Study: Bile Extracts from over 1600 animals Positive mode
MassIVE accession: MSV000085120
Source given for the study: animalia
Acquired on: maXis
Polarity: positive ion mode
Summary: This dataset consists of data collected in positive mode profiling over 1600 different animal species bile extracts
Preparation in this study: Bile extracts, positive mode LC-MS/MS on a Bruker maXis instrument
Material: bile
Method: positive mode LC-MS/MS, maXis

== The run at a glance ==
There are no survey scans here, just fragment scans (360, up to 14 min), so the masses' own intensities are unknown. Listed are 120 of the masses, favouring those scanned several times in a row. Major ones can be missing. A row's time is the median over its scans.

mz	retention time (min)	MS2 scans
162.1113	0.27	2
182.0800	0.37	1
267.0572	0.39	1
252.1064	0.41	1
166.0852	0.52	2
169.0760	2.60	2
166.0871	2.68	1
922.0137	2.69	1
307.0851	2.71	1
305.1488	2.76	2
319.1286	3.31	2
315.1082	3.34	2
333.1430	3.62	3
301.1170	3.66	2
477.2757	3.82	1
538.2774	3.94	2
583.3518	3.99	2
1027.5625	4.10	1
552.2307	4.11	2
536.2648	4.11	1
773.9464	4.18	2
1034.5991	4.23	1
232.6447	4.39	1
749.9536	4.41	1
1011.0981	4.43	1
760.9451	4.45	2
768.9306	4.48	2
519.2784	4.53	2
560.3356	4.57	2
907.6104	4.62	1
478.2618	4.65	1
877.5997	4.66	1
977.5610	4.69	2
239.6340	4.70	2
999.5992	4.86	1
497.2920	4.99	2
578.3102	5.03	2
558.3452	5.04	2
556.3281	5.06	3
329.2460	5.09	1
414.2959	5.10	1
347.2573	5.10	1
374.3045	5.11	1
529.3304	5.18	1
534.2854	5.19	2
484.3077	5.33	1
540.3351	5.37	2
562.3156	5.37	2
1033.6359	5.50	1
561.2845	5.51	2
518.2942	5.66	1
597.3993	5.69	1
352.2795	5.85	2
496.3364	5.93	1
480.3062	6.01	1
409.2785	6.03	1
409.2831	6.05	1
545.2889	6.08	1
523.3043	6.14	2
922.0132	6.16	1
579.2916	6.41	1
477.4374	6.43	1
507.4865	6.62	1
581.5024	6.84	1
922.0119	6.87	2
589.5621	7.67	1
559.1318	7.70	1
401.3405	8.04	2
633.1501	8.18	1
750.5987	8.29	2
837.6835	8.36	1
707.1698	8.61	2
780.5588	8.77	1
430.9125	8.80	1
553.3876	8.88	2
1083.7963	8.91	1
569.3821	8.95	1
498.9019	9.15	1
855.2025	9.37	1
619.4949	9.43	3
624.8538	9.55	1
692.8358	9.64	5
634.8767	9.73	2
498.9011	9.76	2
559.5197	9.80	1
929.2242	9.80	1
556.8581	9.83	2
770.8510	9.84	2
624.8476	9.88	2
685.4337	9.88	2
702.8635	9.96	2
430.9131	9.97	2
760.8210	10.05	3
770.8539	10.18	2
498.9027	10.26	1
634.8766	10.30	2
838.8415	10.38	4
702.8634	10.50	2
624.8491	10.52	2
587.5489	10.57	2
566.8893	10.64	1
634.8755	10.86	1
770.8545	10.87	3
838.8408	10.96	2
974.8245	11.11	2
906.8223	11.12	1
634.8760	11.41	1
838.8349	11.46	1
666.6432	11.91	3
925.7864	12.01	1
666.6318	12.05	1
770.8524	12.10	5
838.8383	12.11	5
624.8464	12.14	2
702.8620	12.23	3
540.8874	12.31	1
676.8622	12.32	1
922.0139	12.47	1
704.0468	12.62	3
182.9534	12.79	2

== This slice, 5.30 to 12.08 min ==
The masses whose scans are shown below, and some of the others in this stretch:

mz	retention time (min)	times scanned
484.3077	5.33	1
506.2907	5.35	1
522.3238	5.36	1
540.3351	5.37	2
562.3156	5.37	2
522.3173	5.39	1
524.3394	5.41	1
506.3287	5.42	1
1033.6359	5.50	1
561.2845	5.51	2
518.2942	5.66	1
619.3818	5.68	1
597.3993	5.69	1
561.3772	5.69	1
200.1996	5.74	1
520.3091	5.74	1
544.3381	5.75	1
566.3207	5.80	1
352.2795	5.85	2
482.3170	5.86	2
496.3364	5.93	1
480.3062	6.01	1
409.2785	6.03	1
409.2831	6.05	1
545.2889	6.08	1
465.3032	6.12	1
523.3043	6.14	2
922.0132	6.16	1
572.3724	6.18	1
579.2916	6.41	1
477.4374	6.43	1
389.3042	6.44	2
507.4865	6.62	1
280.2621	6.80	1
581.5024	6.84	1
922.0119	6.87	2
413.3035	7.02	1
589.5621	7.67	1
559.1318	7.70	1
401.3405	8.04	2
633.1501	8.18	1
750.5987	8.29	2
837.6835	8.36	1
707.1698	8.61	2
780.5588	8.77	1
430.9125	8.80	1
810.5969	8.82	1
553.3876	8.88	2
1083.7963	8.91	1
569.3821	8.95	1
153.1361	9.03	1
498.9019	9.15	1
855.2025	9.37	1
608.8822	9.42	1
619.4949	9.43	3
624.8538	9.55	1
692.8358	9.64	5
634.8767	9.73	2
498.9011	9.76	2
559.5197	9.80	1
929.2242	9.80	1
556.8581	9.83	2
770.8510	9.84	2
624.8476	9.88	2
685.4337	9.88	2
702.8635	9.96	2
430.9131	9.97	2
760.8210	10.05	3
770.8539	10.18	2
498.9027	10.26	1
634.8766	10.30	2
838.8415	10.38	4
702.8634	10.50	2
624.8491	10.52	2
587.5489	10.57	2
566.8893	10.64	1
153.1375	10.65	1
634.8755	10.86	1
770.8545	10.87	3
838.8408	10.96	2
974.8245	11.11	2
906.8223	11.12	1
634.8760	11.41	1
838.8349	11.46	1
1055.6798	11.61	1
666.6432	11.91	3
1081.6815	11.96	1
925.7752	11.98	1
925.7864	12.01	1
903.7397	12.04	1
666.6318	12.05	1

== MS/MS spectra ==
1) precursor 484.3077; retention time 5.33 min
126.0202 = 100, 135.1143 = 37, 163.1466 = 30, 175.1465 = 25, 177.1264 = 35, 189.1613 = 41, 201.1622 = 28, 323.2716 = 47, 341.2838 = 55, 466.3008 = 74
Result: C26H45NO5S, [M+H]+: Taurolithocholic acid or an isomer (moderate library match). CC(CCC(=O)NCCS(=O)(=O)O)C1CCC2C3CCC4CC(O)CCC4(C)C3CCC12C Alternative with the same formula: CC(CCC(=O)NCCS(=O)(=O)O)C1CCC2C3CCC4CCCCC4(C)C3CC(O)C12C.
Fragment ions: m/z 126.0202 C2H8NO3S+ | m/z 163.1466 C12H19+ | m/z 175.1465 C13H19+ | m/z 177.1264 C12H17O+ | m/z 189.1613 C14H21+ | m/z 201.1622 C15H21+ | m/z 323.2716 C24H35+ | m/z 466.3008 C26H44NO4S+ loss of H2O

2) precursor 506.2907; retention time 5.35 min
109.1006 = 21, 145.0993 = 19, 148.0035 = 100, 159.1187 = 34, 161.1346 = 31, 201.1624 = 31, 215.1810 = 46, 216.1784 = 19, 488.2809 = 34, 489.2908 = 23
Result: Elutes with scan 1, and together they fit one molecule, C26H45NO5S, as [M+H]+ there and [M+Na]+ here. The ion is then C26H45NNaO5S+.
Fragment ions: m/z 109.1006 C8H13+ | m/z 159.1187 C9H19S+ | m/z 161.1346 C9H21S+ | m/z 215.1810 C13H27S+ | m/z 216.1784 C12H26NS+ | m/z 488.2809 C26H43NNaO4S+ loss of H2O
Candidates for C26H45NO5S [M+Na]+, with the chance of each: Taurolithocholic acid, CC(CCC(=O)NCCS(=O)(=O)O)C1CCC2C3CCC4CC(O)CCC4(C)C3CCC12C (0.23) | CC(CCC(=O)NCCS(=O)(=O)O)C1CCC2C3C(O)CC4CCCCC4(C)C3CCC12C (0.08) | not listed (0.69)

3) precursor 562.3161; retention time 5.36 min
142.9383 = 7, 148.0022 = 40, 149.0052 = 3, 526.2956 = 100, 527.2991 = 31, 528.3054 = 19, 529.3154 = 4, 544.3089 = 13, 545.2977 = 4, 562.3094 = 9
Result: Best ion formula, uncertain: C29H49NNaO6S+. (p = 0.67). Likely class: Steroids and steroid derivatives.
Fragment ions: m/z 544.3089 C29H47NNaO5S+ loss of H2O | m/z 562.3094 C29H49NNaO6S+ (precursor)
Candidates for C29H49NO6S [M+Na]+, with the chance of each: CCC1C(=O)C2C3CCC(C(C)CC(C)C(=O)NCCS(=O)(=O)O)C3(C)CCC2C2(C)CCC(O)CC12 (0.07) | CC(C=CCC(C)C1CCC2C3C(O)CC4CC(O)CCC4(C)C3CCC12C)C(=O)NCCS(=O)(=O)O (in silico) (0.06) | not listed (0.87)

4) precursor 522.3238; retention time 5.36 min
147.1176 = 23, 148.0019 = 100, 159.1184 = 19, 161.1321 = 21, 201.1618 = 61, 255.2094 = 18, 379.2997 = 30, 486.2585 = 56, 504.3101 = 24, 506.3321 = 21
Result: Best ion formula, uncertain: C29H48NO5S+. (p = 0.54).
Fragment ions: m/z 147.1176 C11H15+ | m/z 159.1184 C9H19S+ | m/z 161.1321 C12H17+ | m/z 201.1618 C15H21+ | m/z 255.2094 C19H27+ | m/z 504.3101 C29H46NO4S+ loss of H2O

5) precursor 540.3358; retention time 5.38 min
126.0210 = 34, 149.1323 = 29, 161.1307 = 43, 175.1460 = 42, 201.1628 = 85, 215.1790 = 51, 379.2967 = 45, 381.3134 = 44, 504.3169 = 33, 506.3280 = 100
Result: Ion formula C29H50NO6S+; adduct and structure open. (p = 0.97).
Fragment ions: m/z 126.0210 C2H8NO3S+ | m/z 149.1323 C11H17+ | m/z 161.1307 C12H17+ | m/z 175.1460 C13H19+ | m/z 201.1628 C15H21+ | m/z 215.1790 C16H23+ | m/z 379.2967 C27H39O+ | m/z 504.3169 C29H46NO4S+ loss of 2 H2O

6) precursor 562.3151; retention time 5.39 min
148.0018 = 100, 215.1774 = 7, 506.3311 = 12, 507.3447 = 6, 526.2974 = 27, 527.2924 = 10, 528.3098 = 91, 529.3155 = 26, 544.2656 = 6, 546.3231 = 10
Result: Ion formula C29H49NNaO6S+; adduct and structure open. This ion alone may not settle the call. (p = 0.94)

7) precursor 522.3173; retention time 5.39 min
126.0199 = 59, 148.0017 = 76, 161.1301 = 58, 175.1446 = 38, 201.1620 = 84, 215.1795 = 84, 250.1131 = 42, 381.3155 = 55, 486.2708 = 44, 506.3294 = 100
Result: Best ion formula, uncertain: C29H48NO5S+. (p = 0.62).
Fragment ions: m/z 126.0199 C2H8NO3S+ | m/z 201.1620 C15H21+ | m/z 215.1795 C16H23+

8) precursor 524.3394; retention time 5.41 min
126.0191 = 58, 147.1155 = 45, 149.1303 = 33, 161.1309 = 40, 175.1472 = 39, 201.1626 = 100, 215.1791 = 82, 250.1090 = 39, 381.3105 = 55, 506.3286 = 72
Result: [M+H-H2O]+ of C29H51NO6S; a weak lead is 3alpha,7alpha-dihydroxy-5beta-cholestan-26-oyl taurine, CC(CCCC(C)C1CCC2C3C(O)CC4CC(O)CCC4(C)C3CCC12C)C(=O)NCCS(=O)(=O)O or something close to it. (p = 0.51). Likely class: Steroids and steroid derivatives.
Fragment ions: m/z 126.0191 C5H4NO3+ | m/z 147.1155 C11H15+ | m/z 149.1303 C11H17+ | m/z 161.1309 C12H17+ | m/z 175.1472 C13H19+ | m/z 201.1626 C15H21+ | m/z 215.1791 C16H23+ | m/z 250.1090 C10H20NO4S+ | m/z 381.3105 C27H41O+ | m/z 506.3286 C29H48NO4S+ loss of H2O
Candidates for C29H51NO6S [M+H-H2O]+, with the chance of each: 3alpha,7alpha-dihydroxy-5beta-cholestan-26-oyl taurine, CC(CCCC(C)C1CCC2C3C(O)CC4CC(O)CCC4(C)C3CCC12C)C(=O)NCCS(=O)(=O)O (0.41) | not listed (0.59)

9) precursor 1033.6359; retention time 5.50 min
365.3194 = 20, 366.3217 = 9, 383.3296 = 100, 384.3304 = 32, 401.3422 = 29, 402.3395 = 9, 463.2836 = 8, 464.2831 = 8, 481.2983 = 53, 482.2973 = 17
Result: Best ion formula, uncertain: C54H97O14S2+. (p = 0.57)

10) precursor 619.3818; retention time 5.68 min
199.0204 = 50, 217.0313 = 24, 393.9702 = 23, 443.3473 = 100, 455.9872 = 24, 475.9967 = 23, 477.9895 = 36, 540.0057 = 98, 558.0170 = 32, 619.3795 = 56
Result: Best ion formula, uncertain: C33H56NaO9+. Much of the strong signal is not assigned to this ion.

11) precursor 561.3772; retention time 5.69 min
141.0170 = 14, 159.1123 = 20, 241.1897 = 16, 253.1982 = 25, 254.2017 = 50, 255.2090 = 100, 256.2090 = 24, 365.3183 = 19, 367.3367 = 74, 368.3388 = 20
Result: Best ion formula, uncertain: C33H53O7+. (p = 0.66).
Fragment ions: m/z 141.0170 C6H5O4+ | m/z 255.2090 C19H27+ | m/z 365.3183 C27H41+ loss of C6H12O7 | m/z 367.3367 C27H43+ loss of C6H10O7
Candidates for C33H52O7 [M+H]+, with the chance of each: Vitamin D3 glucosiduronate, C=C1CCC(OC2OC(C(=O)O)C(O)C(O)C2O)CC1=CC=C1CCCC2(C)C1CCC2C(C)CCCC(C)C (0.29) | not listed (0.71)

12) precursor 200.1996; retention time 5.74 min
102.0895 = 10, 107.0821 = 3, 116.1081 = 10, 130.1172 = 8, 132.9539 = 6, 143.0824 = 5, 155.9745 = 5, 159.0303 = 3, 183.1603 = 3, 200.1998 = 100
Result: Likely formula C12H25NO ([M+H]+, ion C12H26NO+).

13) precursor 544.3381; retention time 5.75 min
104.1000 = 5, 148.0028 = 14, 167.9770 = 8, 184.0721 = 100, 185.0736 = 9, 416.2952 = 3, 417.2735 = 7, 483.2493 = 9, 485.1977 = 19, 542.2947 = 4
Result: Likely formula C28H50NO7P ([M+H]+, ion C28H51NO7P+). (p = 0.75).
Fragment ions: m/z 184.0721 C5H15NO4P+ | m/z 417.2735 C22H42O5P+ loss of C6H9NO2

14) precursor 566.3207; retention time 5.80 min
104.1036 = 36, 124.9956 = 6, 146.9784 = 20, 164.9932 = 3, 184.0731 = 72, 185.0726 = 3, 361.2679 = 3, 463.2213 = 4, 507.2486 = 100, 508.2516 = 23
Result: Elutes with scan 13, and the two masses fit one molecule, C28H50NO7P, as [M+H]+ there and [M+Na]+ here. A weak lead: LPC 20:4, C28H50NO7P, [M+Na]+. (p = 0.56).
Fragment ions: m/z 463.2213 C23H37NaO6P+ loss of C5H13NO | m/z 507.2486 C25H41NaO7P+ loss of C3H9N

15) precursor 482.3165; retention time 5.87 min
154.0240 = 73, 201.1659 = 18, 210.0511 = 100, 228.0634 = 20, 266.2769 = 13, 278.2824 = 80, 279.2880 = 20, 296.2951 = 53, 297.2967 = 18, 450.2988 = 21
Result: No confident formula. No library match.

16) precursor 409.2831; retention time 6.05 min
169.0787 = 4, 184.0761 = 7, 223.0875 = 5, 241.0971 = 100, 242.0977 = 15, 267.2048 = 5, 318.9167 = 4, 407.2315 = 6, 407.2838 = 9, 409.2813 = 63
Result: Ion formula C26H37N2O2+; adduct and structure open. (p = 0.94).
Fragment ions: m/z 184.0761 C12H10NO+ | m/z 223.0875 C14H11N2O+ loss of C12H26O | m/z 241.0971 C14H13N2O2+ loss of C12H24 | m/z 267.2048 C15H27N2O2+ loss of C11H10 | m/z 409.2813 C26H37N2O2+ (precursor)

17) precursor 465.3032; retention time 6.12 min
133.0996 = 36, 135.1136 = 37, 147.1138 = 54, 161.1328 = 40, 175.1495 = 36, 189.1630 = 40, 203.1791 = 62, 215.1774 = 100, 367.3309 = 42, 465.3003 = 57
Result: Likely formula C27H48O6S ([M+H-2H2O]+, ion C27H45O4S+). (p = 0.86).
Fragment ions: m/z 133.0996 C10H13+ | m/z 161.1328 C12H17+ | m/z 175.1495 C10H23S+ | m/z 189.1630 C14H21+ | m/z 203.1791 C15H23+ | m/z 215.1774 C16H23+ | m/z 367.3309 C27H43+ loss of H2O4S | m/z 465.3003 C27H45O4S+ (precursor)
Candidates, with the chance of each: CC(CCCC(C)C1CCC2C3C(O)CC4CC(O)CCC4(C)C3CCC12C)COS(=O)(=O)O as [M+H-2H2O]+ (in silico) (0.10) | CC(C)=CCCC(C)C1CCC2C3CC=C4CC(OS(=O)(=O)O)CCC4(C)C3CCC12C as [M+H]+ (0.07) | CC(C)C(CCC(C)C1CCC2C3C(O)CC4CC(O)CCC4(C)C3CCC12C)OS(=O)(=O)O as [M+H-2H2O]+ (0.05) | not listed (0.78)

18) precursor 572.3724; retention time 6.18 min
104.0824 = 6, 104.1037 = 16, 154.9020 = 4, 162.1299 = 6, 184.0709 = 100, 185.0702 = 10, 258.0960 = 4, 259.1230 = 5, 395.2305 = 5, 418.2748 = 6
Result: Likely formula C30H54NO7P ([M+H]+, ion C30H55NO7P+). (p = 0.94).
Fragment ions: m/z 184.0709 C5H15NO4P+ | m/z 395.2305 C22H36O4P+ loss of C8H19NO3

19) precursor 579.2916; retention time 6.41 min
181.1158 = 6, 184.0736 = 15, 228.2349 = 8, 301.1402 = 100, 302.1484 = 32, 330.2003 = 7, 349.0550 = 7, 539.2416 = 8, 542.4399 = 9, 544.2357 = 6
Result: Best ion formula, uncertain: C32H44NaO8+. A better scan would help confirm this. (p = 0.75)

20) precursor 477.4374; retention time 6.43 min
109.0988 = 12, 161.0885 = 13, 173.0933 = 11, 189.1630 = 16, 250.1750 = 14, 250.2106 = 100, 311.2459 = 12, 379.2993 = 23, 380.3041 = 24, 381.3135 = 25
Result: Best ion formula, uncertain: C28H58N2NaO2+. This ion alone may not settle the call. (p = 0.69).
Fragment ions: m/z 189.1630 C14H21+ | m/z 250.1750 C13H25NNaO2+ | m/z 250.2106 C14H29NNaO+

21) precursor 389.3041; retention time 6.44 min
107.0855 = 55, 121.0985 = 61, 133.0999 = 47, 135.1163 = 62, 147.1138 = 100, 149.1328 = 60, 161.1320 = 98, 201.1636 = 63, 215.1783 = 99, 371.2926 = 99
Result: Ion formula C25H41O3+; adduct and structure open. (p = 1.00). Likely class: Steroids and steroid derivatives.
Fragment ions: m/z 107.0855 C8H11+ | m/z 133.0999 C10H13+ | m/z 135.1163 C10H15+ | m/z 149.1328 C11H17+ | m/z 161.1320 C12H17+ | m/z 201.1636 C15H21+ loss of C10H20O3 | m/z 215.1783 C16H23+ loss of C9H18O3 | m/z 371.2926 C25H39O2+ loss of H2O
Candidates for C25H42O4 [M+H-H2O]+, with the chance of each: Methyl Deoxycholate, COC(=O)CCC(C)C1CCC2C3CCC4CC(O)CCC4(C)C3CC(O)C12C (0.23) | COC1CCC2(C)C(CCC3C2CC(O)C2(C)C(C(C)CCC(=O)O)CCC32)C1 (0.03) | not listed (0.74)

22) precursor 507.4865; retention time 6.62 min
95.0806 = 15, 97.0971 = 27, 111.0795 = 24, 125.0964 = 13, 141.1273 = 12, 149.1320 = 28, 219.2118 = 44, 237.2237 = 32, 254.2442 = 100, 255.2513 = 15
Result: Best ion formula, uncertain: C32H63N2O2+. A better scan would help confirm this. (p = 0.89).
Fragment ions: m/z 111.0795 C7H11O+ | m/z 125.0964 C8H13O+ | m/z 141.1273 C9H17O+ | m/z 149.1320 C11H17+ | m/z 219.2118 C16H27+ | m/z 254.2442 C16H32NO+

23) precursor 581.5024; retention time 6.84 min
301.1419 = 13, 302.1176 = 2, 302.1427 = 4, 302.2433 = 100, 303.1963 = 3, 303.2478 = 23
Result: Ion formula C36H66N2NaO2+; adduct and structure open. (p = 0.93).
Fragment ions: m/z 302.2433 C18H33NNaO+

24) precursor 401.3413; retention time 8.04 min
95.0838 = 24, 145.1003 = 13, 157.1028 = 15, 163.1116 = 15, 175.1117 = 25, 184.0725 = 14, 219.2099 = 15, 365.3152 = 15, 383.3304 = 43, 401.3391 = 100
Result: Mass differences fit H2O to 383.3304. Formula candidates: C27H45O2+ 0.91. Assuming C27H45O2+: fragments: 383.3304 C27H43O+, 365.3152 C27H41+, 219.2099 C16H27+, 175.1117 C12H15O+, 163.1116 C11H15O+, 145.1003 C11H13+, 95.0838 C7H11+. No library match.

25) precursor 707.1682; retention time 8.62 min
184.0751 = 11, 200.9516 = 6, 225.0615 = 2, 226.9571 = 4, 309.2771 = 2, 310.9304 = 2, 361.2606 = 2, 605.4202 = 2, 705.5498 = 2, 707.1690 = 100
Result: Likely siloxane background ion. A better scan would help confirm this. (p = 0.93)

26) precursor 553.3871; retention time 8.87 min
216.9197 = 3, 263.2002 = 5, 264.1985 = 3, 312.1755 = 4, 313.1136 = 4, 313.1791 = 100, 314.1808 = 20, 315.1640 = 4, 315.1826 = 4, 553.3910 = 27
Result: Best ion formula, uncertain: C30H58NaO5S+. (p = 0.71).
Fragment ions: m/z 315.1640 C16H27O4S+ | m/z 553.3910 C30H58NaO5S+ (precursor)
Candidates for C30H58O5S [M+Na]+, with the chance of each: Didodecyl 3,3'-sulphinylbispropionate, CCCCCCCCCCCCOC(=O)CC[S+]([O-])CCC(=O)OCCCCCCCCCCCC (0.37) | not listed (0.63)

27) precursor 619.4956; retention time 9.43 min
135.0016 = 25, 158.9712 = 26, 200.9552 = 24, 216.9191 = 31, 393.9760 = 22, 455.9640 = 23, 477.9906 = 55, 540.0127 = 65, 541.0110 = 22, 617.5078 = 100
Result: Best ion formula, uncertain: C38H67O6+. A better scan would help confirm this. Much of the strong signal is not assigned to this ion.

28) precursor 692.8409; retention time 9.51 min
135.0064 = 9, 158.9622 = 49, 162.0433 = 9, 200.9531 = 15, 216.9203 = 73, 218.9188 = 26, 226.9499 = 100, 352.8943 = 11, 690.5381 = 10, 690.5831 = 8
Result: Likely inorganic or metal-containing ion. (p = 0.80)

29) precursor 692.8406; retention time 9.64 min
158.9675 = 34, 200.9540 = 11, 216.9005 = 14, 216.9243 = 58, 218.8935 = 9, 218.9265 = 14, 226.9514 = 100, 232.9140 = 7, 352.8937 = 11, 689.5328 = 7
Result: Likely inorganic or metal-containing ion. (p = 0.80)

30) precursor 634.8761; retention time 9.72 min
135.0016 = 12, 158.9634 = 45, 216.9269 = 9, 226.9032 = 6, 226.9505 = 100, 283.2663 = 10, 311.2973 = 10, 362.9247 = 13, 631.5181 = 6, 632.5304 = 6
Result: Likely salt cluster ion. (p = 0.80)

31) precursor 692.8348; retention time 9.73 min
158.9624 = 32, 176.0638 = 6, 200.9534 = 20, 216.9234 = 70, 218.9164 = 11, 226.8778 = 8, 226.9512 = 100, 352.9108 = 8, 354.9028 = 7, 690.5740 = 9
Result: Likely inorganic or metal-containing ion. (p = 0.80)

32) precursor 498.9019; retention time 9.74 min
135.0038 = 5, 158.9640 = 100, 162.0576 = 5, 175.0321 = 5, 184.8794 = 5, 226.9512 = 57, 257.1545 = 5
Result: Likely salt cluster ion. A better scan would help confirm this. (p = 0.78)

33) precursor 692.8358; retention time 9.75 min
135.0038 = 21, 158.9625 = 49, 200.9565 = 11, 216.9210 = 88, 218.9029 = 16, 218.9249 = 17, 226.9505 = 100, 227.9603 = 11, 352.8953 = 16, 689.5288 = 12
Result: Likely inorganic or metal-containing ion. (p = 0.80)

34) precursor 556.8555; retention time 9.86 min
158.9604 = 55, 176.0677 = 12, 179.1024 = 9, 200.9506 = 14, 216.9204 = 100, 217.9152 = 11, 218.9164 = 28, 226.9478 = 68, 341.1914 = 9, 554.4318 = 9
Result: Likely inorganic or metal-containing ion. (p = 0.80)

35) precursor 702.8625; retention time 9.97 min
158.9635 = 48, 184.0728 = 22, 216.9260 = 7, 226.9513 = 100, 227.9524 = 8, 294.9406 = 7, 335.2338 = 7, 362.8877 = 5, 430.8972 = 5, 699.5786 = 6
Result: Likely salt cluster ion. A better scan would help confirm this. (p = 0.80)

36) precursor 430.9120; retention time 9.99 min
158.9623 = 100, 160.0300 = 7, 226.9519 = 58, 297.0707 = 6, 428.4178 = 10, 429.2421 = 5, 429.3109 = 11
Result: Likely salt cluster ion. (p = 0.80)

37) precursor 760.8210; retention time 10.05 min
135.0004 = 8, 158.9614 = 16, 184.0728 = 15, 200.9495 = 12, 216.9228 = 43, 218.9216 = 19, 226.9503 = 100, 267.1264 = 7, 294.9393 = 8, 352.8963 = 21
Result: Probably not a sample metabolite as such: salt cluster ion, C10H10O20ClNa12+. (p = 0.61)

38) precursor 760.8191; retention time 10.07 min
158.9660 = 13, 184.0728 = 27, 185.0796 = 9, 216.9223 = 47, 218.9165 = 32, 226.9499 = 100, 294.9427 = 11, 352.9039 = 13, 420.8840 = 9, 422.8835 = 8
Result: Probably not a sample metabolite as such: salt cluster ion, C10H10O20ClNa12+. (p = 0.53)

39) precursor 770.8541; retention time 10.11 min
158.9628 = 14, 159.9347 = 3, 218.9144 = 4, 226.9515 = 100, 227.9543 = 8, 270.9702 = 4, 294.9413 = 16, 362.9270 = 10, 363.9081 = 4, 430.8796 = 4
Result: Likely salt cluster ion. (p = 0.90)

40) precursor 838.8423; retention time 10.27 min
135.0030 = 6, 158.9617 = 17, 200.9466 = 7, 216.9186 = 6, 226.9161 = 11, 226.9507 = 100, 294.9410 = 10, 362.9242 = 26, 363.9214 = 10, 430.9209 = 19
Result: Likely salt cluster ion. (p = 0.89)

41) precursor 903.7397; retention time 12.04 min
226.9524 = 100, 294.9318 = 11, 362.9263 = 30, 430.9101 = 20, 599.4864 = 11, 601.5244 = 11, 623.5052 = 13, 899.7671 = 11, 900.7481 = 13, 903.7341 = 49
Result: Best ion formula, uncertain: C57H100NaO6+. This ion alone may not settle the call. Much of the strong signal is not assigned to this ion.

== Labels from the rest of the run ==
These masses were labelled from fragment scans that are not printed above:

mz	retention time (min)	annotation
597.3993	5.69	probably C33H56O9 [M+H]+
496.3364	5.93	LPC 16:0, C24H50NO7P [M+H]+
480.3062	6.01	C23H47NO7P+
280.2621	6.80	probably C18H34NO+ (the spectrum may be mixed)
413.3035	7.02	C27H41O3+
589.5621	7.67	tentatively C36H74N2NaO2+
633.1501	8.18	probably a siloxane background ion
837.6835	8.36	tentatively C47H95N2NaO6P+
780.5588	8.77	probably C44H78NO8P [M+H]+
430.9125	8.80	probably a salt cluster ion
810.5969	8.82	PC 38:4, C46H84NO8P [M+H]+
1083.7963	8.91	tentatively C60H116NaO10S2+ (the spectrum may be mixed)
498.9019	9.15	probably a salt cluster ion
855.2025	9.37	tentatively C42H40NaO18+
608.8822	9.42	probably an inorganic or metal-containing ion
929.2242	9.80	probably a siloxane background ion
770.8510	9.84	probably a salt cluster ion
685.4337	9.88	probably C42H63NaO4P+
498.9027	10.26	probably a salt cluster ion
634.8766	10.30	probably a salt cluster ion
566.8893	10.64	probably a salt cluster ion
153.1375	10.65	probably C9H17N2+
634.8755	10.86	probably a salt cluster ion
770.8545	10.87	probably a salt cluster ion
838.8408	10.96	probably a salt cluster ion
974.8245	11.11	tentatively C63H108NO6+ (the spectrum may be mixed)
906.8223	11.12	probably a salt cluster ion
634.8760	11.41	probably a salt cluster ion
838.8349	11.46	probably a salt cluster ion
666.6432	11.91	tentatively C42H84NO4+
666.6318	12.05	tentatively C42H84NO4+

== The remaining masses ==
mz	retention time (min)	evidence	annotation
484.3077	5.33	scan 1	tentatively Taurolithocholic acid or an isomer, C26H45NO5S [M+H]+
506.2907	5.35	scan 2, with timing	probably [M+Na]+ of the molecule that gives 484.3077 (tentatively Taurolithocholic acid or an isomer)
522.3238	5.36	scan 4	tentatively C29H48NO5S+
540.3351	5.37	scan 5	C29H50NO6S+
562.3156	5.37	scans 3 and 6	tentatively C29H49NNaO6S+
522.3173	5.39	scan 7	tentatively C29H48NO5S+
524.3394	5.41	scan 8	tentatively 3alpha,7alpha-dihydroxy-5beta-cholestan-26-oyl taurine or an isomer, C29H51NO6S [M+H-H2O]+
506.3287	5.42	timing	probably [M+H-2H2O]+ of the molecule that gives 524.3394 (C29H51NO6S)
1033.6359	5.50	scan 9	tentatively C54H97O14S2+
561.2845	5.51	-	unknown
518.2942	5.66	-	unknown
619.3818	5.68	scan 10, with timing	probably [M+Na]+ of the molecule that gives 597.3993 (C33H56O9)
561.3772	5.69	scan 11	tentatively C33H53O7+
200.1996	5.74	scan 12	probably C12H25NO [M+H]+
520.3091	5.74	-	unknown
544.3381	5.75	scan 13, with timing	probably [M+H]+ of the molecule that gives 566.3207 (tentatively LPC 20:4)
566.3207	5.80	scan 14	tentatively LPC 20:4, C28H50NO7P [M+Na]+
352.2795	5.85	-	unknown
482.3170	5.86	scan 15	unknown
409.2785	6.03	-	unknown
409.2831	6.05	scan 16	C26H37N2O2+
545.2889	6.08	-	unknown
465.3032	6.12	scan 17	probably C27H48O6S [M+H-2H2O]+
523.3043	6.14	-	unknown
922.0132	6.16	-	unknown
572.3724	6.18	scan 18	probably C30H54NO7P [M+H]+
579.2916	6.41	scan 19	tentatively C32H44NaO8+
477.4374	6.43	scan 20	tentatively C28H58N2NaO2+
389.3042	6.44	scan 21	C25H41O3+
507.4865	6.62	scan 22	tentatively C32H63N2O2+
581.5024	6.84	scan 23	C36H66N2NaO2+
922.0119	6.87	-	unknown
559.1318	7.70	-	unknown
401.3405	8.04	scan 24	unknown
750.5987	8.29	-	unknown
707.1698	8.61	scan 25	probably a siloxane background ion
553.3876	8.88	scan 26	tentatively C30H58NaO5S+
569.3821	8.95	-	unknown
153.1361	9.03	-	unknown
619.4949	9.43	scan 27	tentatively C38H67O6+ (the spectrum may be mixed)
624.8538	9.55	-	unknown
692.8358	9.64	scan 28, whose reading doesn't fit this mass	unknown
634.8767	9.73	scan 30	probably a salt cluster ion
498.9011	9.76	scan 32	probably a salt cluster ion
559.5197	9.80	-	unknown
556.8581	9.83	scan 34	probably an inorganic or metal-containing ion
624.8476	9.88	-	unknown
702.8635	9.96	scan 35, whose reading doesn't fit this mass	unknown
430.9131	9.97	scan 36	probably a salt cluster ion
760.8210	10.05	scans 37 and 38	probably a salt cluster ion
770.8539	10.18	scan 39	probably a salt cluster ion
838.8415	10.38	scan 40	probably a salt cluster ion
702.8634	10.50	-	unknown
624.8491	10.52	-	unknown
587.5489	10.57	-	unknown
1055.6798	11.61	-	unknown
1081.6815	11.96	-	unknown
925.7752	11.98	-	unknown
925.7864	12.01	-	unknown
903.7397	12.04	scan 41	tentatively C57H100NaO6+ (the spectrum may be mixed)

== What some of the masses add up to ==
- At 5.33 min, 2 masses probably come from one molecule, tentatively Taurolithocholic acid or an isomer (C26H45NO5S): 484.3077 [M+H]+ and 506.2907 [M+Na]+.
- At 5.41 min, 2 masses probably come from one molecule, tentatively 3alpha,7alpha-dihydroxy-5beta-cholestan-26-oyl taurine or an isomer (C29H51NO6S): 524.3394 [M+H-H2O]+ and 506.3287 [M+H-2H2O]+.
- At 5.69 min, 2 masses probably come from one molecule, C33H56O9: 597.3993 [M+H]+ and 619.3818 [M+Na]+.
- At 5.80 min, 2 masses probably come from one molecule, tentatively LPC 20:4 (C28H50NO7P): 566.3207 [M+Na]+ and 544.3381 [M+H]+.